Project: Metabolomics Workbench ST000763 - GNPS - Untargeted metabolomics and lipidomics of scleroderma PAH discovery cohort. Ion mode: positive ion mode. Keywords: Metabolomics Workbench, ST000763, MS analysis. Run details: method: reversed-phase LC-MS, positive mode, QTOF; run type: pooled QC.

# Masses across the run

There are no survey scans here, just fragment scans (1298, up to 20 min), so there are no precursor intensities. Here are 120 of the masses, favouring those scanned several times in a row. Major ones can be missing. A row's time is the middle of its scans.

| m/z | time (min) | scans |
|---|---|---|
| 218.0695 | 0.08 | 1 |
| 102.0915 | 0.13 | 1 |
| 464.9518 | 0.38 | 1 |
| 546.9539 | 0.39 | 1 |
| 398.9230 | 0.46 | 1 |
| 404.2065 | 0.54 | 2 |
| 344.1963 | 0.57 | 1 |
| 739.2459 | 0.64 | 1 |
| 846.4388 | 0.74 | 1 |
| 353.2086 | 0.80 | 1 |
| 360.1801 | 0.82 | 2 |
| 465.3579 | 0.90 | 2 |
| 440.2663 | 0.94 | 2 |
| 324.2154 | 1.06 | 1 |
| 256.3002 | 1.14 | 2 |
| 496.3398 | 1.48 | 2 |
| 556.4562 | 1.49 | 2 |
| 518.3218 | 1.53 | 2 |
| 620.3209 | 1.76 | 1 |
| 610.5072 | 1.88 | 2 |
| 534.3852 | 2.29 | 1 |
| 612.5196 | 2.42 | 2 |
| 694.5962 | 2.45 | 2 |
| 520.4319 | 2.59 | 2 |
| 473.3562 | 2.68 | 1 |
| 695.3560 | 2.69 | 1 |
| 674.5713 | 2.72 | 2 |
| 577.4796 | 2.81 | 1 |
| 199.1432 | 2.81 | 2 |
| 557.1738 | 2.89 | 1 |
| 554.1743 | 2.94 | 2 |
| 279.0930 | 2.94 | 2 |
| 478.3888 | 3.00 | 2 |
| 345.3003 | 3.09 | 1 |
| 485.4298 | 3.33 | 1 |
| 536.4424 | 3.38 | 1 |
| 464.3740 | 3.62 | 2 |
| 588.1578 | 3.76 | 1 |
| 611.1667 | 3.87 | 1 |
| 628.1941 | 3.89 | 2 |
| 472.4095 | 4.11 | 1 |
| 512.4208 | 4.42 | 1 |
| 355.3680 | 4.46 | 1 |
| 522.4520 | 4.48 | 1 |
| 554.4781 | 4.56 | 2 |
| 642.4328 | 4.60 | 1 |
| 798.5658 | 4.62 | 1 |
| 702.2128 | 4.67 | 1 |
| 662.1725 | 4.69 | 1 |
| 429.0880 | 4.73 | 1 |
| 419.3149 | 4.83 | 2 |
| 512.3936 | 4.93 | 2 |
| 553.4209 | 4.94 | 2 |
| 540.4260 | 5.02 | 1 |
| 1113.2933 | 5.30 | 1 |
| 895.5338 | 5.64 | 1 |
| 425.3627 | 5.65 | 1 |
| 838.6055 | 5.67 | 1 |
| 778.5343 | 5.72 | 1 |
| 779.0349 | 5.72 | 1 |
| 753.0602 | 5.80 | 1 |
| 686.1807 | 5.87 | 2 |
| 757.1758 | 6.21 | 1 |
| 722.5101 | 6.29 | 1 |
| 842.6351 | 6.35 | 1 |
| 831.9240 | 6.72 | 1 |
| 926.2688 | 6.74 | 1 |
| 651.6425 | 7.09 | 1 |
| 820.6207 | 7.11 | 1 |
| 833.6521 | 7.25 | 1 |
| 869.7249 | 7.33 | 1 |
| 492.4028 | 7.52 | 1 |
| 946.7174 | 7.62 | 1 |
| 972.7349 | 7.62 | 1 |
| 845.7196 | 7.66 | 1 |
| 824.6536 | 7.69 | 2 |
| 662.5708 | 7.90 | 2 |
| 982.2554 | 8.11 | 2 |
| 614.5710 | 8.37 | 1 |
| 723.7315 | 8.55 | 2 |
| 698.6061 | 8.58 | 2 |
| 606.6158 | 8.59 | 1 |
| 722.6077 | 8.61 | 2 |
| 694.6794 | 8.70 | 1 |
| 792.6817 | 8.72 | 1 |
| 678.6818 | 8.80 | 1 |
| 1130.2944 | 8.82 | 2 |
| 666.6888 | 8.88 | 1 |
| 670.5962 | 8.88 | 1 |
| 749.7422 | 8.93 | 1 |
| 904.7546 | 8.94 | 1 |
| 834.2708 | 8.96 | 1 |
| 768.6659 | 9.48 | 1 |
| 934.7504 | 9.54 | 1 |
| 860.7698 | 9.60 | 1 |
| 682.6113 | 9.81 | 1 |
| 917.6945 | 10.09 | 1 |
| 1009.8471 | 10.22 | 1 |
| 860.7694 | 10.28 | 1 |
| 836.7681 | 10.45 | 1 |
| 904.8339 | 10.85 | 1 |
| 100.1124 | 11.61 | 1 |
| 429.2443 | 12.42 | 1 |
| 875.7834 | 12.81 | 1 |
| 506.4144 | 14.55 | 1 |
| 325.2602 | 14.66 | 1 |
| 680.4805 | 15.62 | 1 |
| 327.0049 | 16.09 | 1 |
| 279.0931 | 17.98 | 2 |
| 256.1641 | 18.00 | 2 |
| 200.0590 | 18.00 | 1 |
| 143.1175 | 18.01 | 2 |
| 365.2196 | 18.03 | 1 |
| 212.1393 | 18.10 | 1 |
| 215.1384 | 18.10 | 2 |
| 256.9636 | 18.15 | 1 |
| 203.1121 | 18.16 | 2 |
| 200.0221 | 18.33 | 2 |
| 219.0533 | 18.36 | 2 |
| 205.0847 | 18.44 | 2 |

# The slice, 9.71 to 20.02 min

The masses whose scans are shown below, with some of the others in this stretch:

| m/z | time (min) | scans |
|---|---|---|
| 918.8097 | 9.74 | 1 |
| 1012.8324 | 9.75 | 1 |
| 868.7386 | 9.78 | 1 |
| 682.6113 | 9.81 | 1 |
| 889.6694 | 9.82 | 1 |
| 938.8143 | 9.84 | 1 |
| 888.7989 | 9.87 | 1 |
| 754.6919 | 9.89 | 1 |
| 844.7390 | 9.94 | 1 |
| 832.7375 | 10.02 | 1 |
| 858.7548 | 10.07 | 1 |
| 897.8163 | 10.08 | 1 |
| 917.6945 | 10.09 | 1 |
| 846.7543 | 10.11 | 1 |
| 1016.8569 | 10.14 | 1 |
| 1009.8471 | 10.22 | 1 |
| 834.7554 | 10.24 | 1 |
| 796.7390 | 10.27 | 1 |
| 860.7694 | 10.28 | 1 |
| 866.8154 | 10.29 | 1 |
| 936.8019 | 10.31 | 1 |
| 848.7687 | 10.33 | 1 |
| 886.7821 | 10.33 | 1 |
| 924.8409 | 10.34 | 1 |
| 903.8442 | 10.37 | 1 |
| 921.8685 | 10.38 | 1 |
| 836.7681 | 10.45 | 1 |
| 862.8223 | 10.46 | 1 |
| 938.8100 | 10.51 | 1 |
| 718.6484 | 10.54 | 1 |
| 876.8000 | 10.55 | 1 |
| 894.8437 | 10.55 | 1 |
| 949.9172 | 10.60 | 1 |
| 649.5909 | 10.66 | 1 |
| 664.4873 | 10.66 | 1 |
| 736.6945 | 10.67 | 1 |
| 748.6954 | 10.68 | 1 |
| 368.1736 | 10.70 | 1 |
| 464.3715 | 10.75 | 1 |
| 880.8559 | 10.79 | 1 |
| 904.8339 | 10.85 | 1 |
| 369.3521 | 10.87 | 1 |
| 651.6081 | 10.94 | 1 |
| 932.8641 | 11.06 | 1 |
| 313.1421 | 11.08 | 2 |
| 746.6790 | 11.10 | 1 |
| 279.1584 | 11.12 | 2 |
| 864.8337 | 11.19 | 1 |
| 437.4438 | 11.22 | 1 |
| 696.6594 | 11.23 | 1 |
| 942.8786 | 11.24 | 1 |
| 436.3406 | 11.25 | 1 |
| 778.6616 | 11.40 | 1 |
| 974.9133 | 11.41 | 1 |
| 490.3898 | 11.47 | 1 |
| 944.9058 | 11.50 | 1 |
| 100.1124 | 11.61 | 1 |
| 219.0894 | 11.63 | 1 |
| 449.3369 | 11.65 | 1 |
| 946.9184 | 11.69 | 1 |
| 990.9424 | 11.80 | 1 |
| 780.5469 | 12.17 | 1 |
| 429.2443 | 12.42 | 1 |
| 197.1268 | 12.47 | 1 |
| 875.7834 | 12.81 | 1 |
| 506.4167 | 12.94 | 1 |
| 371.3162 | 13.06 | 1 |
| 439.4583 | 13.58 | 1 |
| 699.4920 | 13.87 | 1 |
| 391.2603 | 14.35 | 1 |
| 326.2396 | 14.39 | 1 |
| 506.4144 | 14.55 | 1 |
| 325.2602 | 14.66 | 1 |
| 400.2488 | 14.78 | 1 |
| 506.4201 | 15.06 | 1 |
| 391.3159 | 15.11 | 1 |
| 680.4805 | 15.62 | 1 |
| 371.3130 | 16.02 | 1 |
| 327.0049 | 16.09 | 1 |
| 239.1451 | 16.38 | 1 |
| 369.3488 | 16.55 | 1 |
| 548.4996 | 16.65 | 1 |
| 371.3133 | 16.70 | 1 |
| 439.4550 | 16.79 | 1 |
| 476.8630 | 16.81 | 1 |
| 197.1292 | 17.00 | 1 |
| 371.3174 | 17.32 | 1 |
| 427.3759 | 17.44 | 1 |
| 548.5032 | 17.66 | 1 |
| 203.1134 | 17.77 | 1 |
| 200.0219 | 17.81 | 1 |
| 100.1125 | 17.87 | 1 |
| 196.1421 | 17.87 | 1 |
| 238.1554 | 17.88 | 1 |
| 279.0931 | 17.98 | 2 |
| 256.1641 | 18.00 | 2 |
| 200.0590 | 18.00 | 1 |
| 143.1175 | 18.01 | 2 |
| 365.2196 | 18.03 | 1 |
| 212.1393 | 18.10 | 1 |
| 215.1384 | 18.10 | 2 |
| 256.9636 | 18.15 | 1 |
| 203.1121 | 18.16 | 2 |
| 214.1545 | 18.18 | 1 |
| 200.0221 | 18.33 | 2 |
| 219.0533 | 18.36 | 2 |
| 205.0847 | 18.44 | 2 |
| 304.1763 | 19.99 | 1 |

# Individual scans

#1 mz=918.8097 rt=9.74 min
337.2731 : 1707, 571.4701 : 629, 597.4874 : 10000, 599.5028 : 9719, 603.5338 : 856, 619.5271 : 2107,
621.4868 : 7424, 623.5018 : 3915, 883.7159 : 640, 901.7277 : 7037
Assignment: Ion formula probably C57H108NO7+.

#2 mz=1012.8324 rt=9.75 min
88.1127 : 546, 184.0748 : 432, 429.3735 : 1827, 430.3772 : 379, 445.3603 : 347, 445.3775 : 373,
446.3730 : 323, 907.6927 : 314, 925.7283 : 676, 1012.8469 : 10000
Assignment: Ion formula probably C66H110NO6+.

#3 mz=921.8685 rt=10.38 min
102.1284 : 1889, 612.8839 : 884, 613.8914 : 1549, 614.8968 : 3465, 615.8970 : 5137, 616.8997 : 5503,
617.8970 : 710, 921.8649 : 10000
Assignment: Ion formula probably C58H114NO6+. The selected precursor is its M+1 isotope peak.

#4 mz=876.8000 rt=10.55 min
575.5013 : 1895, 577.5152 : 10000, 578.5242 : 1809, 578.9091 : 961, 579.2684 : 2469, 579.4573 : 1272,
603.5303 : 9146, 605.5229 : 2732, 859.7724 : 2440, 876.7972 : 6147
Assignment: Losses from the precursor: NH3 to 859.7724. The ion is C55H106NO6+. A better scan would help confirm this.

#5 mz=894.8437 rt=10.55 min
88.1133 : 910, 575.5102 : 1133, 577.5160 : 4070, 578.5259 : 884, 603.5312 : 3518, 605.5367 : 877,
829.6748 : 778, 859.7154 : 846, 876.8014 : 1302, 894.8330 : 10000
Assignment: The ion is C56H112NO6+.

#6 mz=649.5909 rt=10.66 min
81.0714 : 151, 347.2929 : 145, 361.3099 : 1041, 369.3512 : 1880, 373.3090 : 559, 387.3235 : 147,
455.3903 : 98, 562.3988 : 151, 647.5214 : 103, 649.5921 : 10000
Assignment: A weak lead: CE 18:2, C45H76O2, [M+H]+.

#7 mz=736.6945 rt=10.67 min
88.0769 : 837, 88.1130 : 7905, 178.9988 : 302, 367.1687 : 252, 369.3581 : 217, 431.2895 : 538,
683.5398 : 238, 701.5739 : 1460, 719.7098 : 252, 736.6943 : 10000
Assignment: Small ions: 88.1130 C5H14N+. Formula candidates: C50H90NO2+, score 0.36. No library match.

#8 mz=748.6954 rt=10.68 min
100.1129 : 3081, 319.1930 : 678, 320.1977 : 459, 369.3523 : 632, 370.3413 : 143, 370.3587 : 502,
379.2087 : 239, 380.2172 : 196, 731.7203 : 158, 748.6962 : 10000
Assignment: Ion formula probably C51H90NO2+.

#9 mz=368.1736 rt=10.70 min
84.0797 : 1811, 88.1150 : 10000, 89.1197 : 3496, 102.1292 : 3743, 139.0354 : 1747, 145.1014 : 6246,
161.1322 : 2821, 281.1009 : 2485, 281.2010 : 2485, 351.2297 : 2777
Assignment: Small ions: 161.1322 C12H17+, 145.1014 C11H13+. Formula: undetermined. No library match.

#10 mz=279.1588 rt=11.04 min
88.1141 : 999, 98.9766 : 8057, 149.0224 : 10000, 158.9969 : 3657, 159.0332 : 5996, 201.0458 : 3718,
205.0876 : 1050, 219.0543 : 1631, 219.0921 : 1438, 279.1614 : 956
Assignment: Reads as calcium adduct ion (CaC10H27N2O4+).

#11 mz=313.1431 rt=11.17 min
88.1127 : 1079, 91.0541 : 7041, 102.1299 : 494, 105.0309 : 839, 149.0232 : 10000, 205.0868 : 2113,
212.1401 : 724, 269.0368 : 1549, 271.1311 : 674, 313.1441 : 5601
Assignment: Small ions: 91.0541 C7H7+, 88.1127 C5H14N+. Formula: undetermined. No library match.

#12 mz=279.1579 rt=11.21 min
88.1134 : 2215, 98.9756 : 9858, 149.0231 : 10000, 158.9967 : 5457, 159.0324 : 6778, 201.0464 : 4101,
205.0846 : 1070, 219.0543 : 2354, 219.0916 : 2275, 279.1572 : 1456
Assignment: Reads as calcium adduct ion (CaC10H27N2O4+).

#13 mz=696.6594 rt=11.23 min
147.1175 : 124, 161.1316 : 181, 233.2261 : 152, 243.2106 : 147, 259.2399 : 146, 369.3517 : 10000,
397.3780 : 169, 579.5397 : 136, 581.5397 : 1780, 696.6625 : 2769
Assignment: A weak lead: CE 20:1, C47H82O2, [M+NH4]+.

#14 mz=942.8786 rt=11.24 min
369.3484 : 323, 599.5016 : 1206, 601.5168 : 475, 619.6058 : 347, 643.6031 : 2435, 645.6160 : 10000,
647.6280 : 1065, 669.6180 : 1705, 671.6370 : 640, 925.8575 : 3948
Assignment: Best formula C61H112O5 as [M+NH4]+; not identified further.

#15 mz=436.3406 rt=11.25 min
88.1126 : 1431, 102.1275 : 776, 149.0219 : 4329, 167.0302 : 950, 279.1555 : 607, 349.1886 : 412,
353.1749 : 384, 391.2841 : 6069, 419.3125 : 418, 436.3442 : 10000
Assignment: Losses from the precursor: C2H7N to 391.2841. Small ions: 102.1275 C6H16N+, 88.1126 C5H14N+. Formula: undetermined. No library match.

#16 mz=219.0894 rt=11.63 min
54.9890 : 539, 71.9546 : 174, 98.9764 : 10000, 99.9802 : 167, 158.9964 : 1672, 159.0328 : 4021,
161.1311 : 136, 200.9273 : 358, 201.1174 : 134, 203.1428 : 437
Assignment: Likely metal adduct ion.

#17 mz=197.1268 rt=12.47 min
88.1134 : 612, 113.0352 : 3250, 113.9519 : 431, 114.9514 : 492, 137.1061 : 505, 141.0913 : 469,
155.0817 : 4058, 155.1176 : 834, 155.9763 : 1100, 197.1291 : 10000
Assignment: Losses from the precursor: C2H2O to 155.1176, C2H4O2 to 137.1061. Small ions: 155.0817 C7H11N2O2+, 141.0913 C8H13O2+. Formula: undetermined. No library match.

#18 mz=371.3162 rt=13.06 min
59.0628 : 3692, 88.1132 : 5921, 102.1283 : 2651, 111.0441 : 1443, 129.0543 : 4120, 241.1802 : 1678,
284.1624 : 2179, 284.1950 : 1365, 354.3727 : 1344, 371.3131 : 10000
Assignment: Ion formula probably C22H43O4+.

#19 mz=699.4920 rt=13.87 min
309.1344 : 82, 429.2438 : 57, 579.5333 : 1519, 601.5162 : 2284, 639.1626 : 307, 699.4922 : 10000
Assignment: Losses from the precursor: H3PO4 to 601.5162. Likely formula C37H73O8P ([M+Na]+, ion C37H73NaO8P+). A better scan would help confirm this.

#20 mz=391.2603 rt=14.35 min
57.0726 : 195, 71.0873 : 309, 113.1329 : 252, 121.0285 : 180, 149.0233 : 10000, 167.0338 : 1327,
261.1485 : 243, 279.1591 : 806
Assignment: Formula candidates: C20H40O5P+, score 0.28; C22H35N2O4+, score 0.17. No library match.

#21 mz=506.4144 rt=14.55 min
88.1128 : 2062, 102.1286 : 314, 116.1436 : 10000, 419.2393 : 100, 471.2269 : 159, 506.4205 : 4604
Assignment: Small ions: 116.1436 C7H18N+, 88.1128 C5H14N+. Formula: undetermined. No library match.

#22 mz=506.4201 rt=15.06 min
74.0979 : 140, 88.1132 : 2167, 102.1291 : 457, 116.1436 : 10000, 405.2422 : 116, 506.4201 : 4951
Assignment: Small ions: 116.1436 C7H18N+. Formula candidates: C31H56NO4+, score 0.32. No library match.

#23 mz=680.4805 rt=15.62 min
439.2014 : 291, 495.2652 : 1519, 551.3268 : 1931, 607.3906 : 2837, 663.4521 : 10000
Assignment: Likely Tris(2,4-di-tert-butylphenyl)phosphate, CC(C)(C)c1ccc(OP(=O)(Oc2ccc(C(C)(C)C)cc2C(C)(C)C)Oc2ccc(C(C)(C)C)cc2C(C)(C)C)c(C(C)(C)C)c1 or a close isomer (C42H63O4P, [M+NH4]+). Likely class: Organic phosphoric acids and derivatives.
Candidates for C42H63O4P [M+NH4]+, with the chance of each: Tris(2,4-di-tert-butylphenyl)phosphate, CC(C)(C)c1ccc(OP(=O)(Oc2ccc(C(C)(C)C)cc2C(C)(C)C)Oc2ccc(C(C)(C)C)cc2C(C)(C)C)c(C(C)(C)C)c1 (0.36); none of these (0.64)

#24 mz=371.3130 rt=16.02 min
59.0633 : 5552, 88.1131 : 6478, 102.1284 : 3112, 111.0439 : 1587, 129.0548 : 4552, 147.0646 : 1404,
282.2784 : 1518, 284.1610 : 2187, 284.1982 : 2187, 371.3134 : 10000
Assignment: Small ions: 129.0548 C6H9O3+, 102.1284 C6H16N+. Formula: undetermined. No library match.

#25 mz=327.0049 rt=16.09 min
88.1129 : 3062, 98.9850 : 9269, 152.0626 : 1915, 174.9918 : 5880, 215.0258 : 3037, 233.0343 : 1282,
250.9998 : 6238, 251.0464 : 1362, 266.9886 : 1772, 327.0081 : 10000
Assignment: Ion formula probably C9H19Cl3O4P+.

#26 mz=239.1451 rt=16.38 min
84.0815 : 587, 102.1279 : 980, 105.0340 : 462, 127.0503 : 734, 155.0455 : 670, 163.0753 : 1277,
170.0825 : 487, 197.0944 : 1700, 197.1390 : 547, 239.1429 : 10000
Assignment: Formula: undetermined. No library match.

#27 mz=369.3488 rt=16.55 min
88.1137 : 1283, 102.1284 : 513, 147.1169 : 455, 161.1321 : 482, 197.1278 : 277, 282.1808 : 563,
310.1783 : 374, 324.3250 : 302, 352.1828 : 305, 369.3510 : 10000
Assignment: Small ions: 161.1321 C12H17+, 147.1169 C11H15+, 102.1284 C6H16N+. Formula: undetermined. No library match.

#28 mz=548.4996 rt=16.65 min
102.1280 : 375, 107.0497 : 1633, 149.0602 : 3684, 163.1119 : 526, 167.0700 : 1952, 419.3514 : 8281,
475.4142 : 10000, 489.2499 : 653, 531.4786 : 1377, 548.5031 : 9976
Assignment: Likely Irganox 1076, CCCCCCCCCCCCCCCCCCOC(=O)CCc1cc(C(C)(C)C)c(O)c(C(C)(C)C)c1 or a close isomer (C35H62O3, [M+NH4]+).
Candidates for C35H62O3 [M+NH4]+, with the chance of each: Irganox 1076, CCCCCCCCCCCCCCCCCCOC(=O)CCc1cc(C(C)(C)C)c(O)c(C(C)(C)C)c1 (0.39); octadecyl 3-(2,3-ditert-butyl-4-hydroxyphenyl)propanoate, CCCCCCCCCCCCCCCCCCOC(=O)CCc1ccc(O)c(C(C)(C)C)c1C(C)(C)C (0.03); none of these (0.58)

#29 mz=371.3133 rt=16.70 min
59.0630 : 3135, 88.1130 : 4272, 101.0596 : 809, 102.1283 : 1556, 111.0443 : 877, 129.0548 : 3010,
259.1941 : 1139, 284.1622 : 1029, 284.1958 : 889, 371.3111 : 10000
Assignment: Small ions: 129.0548 C6H9O3+, 111.0443 C6H7O2+, 102.1283 C6H16N+, 88.1130 C5H14N+. Formula: undetermined. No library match.

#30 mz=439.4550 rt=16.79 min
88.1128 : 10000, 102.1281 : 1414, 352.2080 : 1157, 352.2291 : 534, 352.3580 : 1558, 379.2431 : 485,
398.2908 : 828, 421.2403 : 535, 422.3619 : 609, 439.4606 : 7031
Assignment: Small ions: 102.1281 C6H16N+, 88.1128 C5H14N+. Formula: undetermined. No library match.

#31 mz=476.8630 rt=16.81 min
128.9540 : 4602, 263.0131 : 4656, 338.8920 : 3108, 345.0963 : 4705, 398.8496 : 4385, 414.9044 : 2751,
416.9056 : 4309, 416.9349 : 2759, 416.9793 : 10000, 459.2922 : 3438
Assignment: Likely inorganic or metal-containing ion.

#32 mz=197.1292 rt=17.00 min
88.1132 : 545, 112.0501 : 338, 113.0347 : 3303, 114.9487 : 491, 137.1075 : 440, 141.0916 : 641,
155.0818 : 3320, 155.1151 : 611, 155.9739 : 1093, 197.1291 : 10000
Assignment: Losses from the precursor: C3H6 to 155.0818, C2H4O2 to 137.1075. Small ions: 155.0818 C7H11N2O2+, 141.0916 C8H13O2+, 137.1075 C8H13N2+, 113.0347 C4H5N2O2+. Formula: undetermined. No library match.

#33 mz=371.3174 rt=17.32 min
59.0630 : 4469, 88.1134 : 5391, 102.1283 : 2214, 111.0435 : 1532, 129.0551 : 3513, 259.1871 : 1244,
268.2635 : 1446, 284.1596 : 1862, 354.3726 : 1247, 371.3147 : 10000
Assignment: Small ions: 129.0551 C6H9O3+, 102.1283 C6H16N+. Formula: undetermined. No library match.

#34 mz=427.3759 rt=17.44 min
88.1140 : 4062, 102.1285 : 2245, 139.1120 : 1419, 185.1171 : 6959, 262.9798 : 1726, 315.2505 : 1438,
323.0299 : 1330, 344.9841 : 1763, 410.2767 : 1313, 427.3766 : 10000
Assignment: Small ions: 139.1120 C9H15O+, 102.1285 C6H16N+. Formula: undetermined. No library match.

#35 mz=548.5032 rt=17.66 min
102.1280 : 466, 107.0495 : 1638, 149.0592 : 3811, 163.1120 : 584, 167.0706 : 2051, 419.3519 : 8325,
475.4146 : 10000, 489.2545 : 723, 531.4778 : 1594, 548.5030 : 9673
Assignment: Losses from the precursor: NH3 to 531.4778. Likely Irganox 1076, CCCCCCCCCCCCCCCCCCOC(=O)CCc1cc(C(C)(C)C)c(O)c(C(C)(C)C)c1 or a close isomer (C35H62O3, [M+NH4]+).
Candidates for C35H62O3 [M+NH4]+, with the chance of each: Irganox 1076, CCCCCCCCCCCCCCCCCCOC(=O)CCc1cc(C(C)(C)C)c(O)c(C(C)(C)C)c1 (0.39); octadecyl 3-(2,3-ditert-butyl-4-hydroxyphenyl)propanoate, CCCCCCCCCCCCCCCCCCOC(=O)CCc1ccc(O)c(C(C)(C)C)c1C(C)(C)C (0.03); none of these (0.58)

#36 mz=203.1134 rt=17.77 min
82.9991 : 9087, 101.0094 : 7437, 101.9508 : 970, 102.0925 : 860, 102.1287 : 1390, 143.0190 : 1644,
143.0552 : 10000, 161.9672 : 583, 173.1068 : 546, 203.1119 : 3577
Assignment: Formula: undetermined. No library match.

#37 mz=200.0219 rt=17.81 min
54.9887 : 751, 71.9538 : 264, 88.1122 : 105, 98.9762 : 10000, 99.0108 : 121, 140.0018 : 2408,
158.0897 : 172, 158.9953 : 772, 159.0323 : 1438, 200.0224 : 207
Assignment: Reads as calcium adduct ion (CaC6H10NO4+).

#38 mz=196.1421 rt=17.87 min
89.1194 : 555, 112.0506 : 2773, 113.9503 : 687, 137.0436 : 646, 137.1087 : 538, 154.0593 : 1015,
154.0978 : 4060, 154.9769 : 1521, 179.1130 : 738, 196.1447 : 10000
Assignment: Formula: undetermined. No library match.

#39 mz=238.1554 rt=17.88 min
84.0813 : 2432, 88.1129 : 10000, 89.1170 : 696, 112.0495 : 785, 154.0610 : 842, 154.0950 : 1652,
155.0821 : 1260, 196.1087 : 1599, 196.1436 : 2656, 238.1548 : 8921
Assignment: Losses from the precursor: C3H6 to 196.1087. Ion formula probably C12H20N3O2+. This ion alone may not settle the call.

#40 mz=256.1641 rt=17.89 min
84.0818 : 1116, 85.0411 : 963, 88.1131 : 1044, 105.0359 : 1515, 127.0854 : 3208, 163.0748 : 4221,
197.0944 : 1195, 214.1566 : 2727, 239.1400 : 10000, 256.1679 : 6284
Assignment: Formula: undetermined. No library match.

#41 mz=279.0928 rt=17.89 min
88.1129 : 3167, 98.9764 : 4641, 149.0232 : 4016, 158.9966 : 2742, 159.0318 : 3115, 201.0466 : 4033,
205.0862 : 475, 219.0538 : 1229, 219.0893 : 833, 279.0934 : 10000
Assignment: Losses from the precursor: C6H6 to 201.0466. The ion is C18H16OP+. Some main peaks are unassigned, so the spectrum may be mixed.

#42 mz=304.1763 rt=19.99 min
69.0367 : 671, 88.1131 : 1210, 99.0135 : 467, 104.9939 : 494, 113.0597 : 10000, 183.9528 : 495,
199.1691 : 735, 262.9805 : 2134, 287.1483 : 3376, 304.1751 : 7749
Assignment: Tentatively C=C(C)C(=O)OCCOCCOCCOC(=O)C(=C)C or a related isomer (C14H22O6, [M+NH4]+).
Candidates for C14H22O6 [M+NH4]+, with the chance of each: C=C(C)C(=O)OCCOCCOCCOC(=O)C(=C)C (0.42); none of these (0.58)

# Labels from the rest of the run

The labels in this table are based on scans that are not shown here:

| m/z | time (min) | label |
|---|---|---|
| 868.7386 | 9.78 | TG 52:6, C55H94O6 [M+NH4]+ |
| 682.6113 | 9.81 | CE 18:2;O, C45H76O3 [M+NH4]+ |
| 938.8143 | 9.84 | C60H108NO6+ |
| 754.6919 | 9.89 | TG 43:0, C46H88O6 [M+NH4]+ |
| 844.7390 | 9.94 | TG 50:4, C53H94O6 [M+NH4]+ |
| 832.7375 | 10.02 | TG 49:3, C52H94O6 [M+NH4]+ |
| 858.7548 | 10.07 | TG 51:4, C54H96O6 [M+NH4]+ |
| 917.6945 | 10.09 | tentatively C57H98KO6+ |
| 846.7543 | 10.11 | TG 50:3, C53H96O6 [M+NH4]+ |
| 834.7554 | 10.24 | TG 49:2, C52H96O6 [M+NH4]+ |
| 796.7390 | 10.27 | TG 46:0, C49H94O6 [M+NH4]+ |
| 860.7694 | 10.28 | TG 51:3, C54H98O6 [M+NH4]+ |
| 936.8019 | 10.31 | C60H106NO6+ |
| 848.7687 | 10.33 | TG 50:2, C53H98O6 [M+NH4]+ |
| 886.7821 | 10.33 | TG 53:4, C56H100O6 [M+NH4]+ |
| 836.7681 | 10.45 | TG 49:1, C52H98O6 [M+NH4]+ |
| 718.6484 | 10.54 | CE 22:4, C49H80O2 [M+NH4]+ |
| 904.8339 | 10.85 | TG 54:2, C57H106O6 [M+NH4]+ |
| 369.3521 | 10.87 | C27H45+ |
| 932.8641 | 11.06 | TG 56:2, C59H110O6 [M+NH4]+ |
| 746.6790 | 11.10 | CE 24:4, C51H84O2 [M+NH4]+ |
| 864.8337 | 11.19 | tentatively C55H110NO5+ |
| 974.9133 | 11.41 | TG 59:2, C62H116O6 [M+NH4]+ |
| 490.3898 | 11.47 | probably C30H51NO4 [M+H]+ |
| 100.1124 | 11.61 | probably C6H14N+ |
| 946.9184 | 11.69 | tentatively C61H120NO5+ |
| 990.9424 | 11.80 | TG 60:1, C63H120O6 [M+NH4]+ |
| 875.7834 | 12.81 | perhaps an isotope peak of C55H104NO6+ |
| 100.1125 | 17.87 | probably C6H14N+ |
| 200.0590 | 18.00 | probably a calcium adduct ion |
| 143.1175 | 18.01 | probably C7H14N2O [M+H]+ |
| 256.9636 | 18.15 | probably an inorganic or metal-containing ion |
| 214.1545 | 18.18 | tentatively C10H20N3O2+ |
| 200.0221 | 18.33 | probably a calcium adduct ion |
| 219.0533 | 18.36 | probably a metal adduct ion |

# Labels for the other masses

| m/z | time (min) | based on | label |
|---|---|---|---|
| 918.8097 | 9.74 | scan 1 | tentatively C57H108NO7+ |
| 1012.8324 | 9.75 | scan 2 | tentatively C66H110NO6+ |
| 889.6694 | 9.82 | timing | probably [M+K]+ of the molecule that gives 868.7386 (TG 52:6) |
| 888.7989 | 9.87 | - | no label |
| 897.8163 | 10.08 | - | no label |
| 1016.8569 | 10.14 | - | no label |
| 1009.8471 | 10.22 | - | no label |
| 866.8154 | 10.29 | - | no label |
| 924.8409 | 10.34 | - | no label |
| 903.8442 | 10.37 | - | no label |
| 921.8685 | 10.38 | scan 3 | perhaps an isotope peak of C58H114NO6+ |
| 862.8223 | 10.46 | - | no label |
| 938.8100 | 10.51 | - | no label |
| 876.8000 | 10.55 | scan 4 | probably C55H106NO6+ |
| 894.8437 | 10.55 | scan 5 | probably C56H112NO6+ |
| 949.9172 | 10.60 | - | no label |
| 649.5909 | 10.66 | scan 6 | tentatively CE 18:2, C45H76O2 [M+H]+ |
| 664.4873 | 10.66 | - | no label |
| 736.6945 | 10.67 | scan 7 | no label |
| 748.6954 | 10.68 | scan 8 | tentatively C51H90NO2+ |
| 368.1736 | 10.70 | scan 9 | no label |
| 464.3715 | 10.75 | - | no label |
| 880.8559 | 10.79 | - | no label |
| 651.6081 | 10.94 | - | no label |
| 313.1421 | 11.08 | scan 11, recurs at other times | no label (perhaps background, or a peak's tail) |
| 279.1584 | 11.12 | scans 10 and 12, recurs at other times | probably a calcium adduct ion (perhaps background, or a peak's tail) |
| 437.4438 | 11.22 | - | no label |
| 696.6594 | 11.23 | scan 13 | tentatively CE 20:1, C47H82O2 [M+NH4]+ |
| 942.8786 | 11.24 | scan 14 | probably C61H112O5 [M+NH4]+ |
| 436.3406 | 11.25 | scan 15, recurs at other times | no label (perhaps background, or a peak's tail) |
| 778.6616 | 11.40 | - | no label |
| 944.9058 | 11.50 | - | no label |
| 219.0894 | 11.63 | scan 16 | probably a metal adduct ion |
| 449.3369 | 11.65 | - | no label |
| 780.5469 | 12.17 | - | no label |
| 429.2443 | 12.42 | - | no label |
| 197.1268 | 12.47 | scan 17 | no label |
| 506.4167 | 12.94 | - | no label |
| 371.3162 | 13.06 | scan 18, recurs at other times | tentatively C22H43O4+ (perhaps background, or a peak's tail) |
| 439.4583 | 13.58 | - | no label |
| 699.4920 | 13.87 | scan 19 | probably C37H73O8P [M+Na]+ |
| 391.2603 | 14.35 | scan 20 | no label |
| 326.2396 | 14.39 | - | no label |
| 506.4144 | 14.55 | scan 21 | no label |
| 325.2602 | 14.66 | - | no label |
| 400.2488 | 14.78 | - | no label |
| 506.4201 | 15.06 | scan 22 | no label |
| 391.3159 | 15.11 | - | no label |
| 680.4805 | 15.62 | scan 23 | likely Tris(2,4-di-tert-butylphenyl)phosphate or an isomer, C42H63O4P [M+NH4]+, usually a lab contaminant |
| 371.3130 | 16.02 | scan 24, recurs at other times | no label (perhaps background, or a peak's tail) |
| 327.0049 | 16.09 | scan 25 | tentatively C9H19Cl3O4P+ |
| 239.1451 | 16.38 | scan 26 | no label |
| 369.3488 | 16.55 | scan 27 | no label |
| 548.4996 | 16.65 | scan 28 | likely Irganox 1076 or an isomer, C35H62O3 [M+NH4]+, usually a lab contaminant |
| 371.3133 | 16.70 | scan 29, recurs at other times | no label (perhaps background, or a peak's tail) |
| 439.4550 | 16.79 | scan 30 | no label |
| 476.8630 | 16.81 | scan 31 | probably an inorganic or metal-containing ion |
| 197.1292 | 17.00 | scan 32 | no label |
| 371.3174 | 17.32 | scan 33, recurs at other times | no label (perhaps background, or a peak's tail) |
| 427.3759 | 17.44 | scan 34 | no label |
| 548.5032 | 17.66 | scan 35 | likely Irganox 1076 or an isomer, C35H62O3 [M+NH4]+, usually a lab contaminant |
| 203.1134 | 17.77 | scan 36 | no label |
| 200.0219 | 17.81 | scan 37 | probably a calcium adduct ion |
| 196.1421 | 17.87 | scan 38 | no label |
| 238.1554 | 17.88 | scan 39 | tentatively C12H20N3O2+ |
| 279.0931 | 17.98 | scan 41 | probably C18H16OP+ (the spectrum may be mixed) |
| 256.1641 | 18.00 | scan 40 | no label |
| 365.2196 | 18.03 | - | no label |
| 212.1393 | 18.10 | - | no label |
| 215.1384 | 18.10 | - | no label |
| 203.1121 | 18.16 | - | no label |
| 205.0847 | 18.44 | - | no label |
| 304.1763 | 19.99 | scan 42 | tentatively C=C(C)C(=O)OCCOCCOCCOC(=O)C(=C)C or an isomer, C14H22O6 [M+NH4]+, usually a lab contaminant |

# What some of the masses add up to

- At 9.78 min, 2 masses probably come from one molecule, TG 52:6 (C55H94O6): 868.7386 [M+NH4]+ and 889.6694 [M+K]+.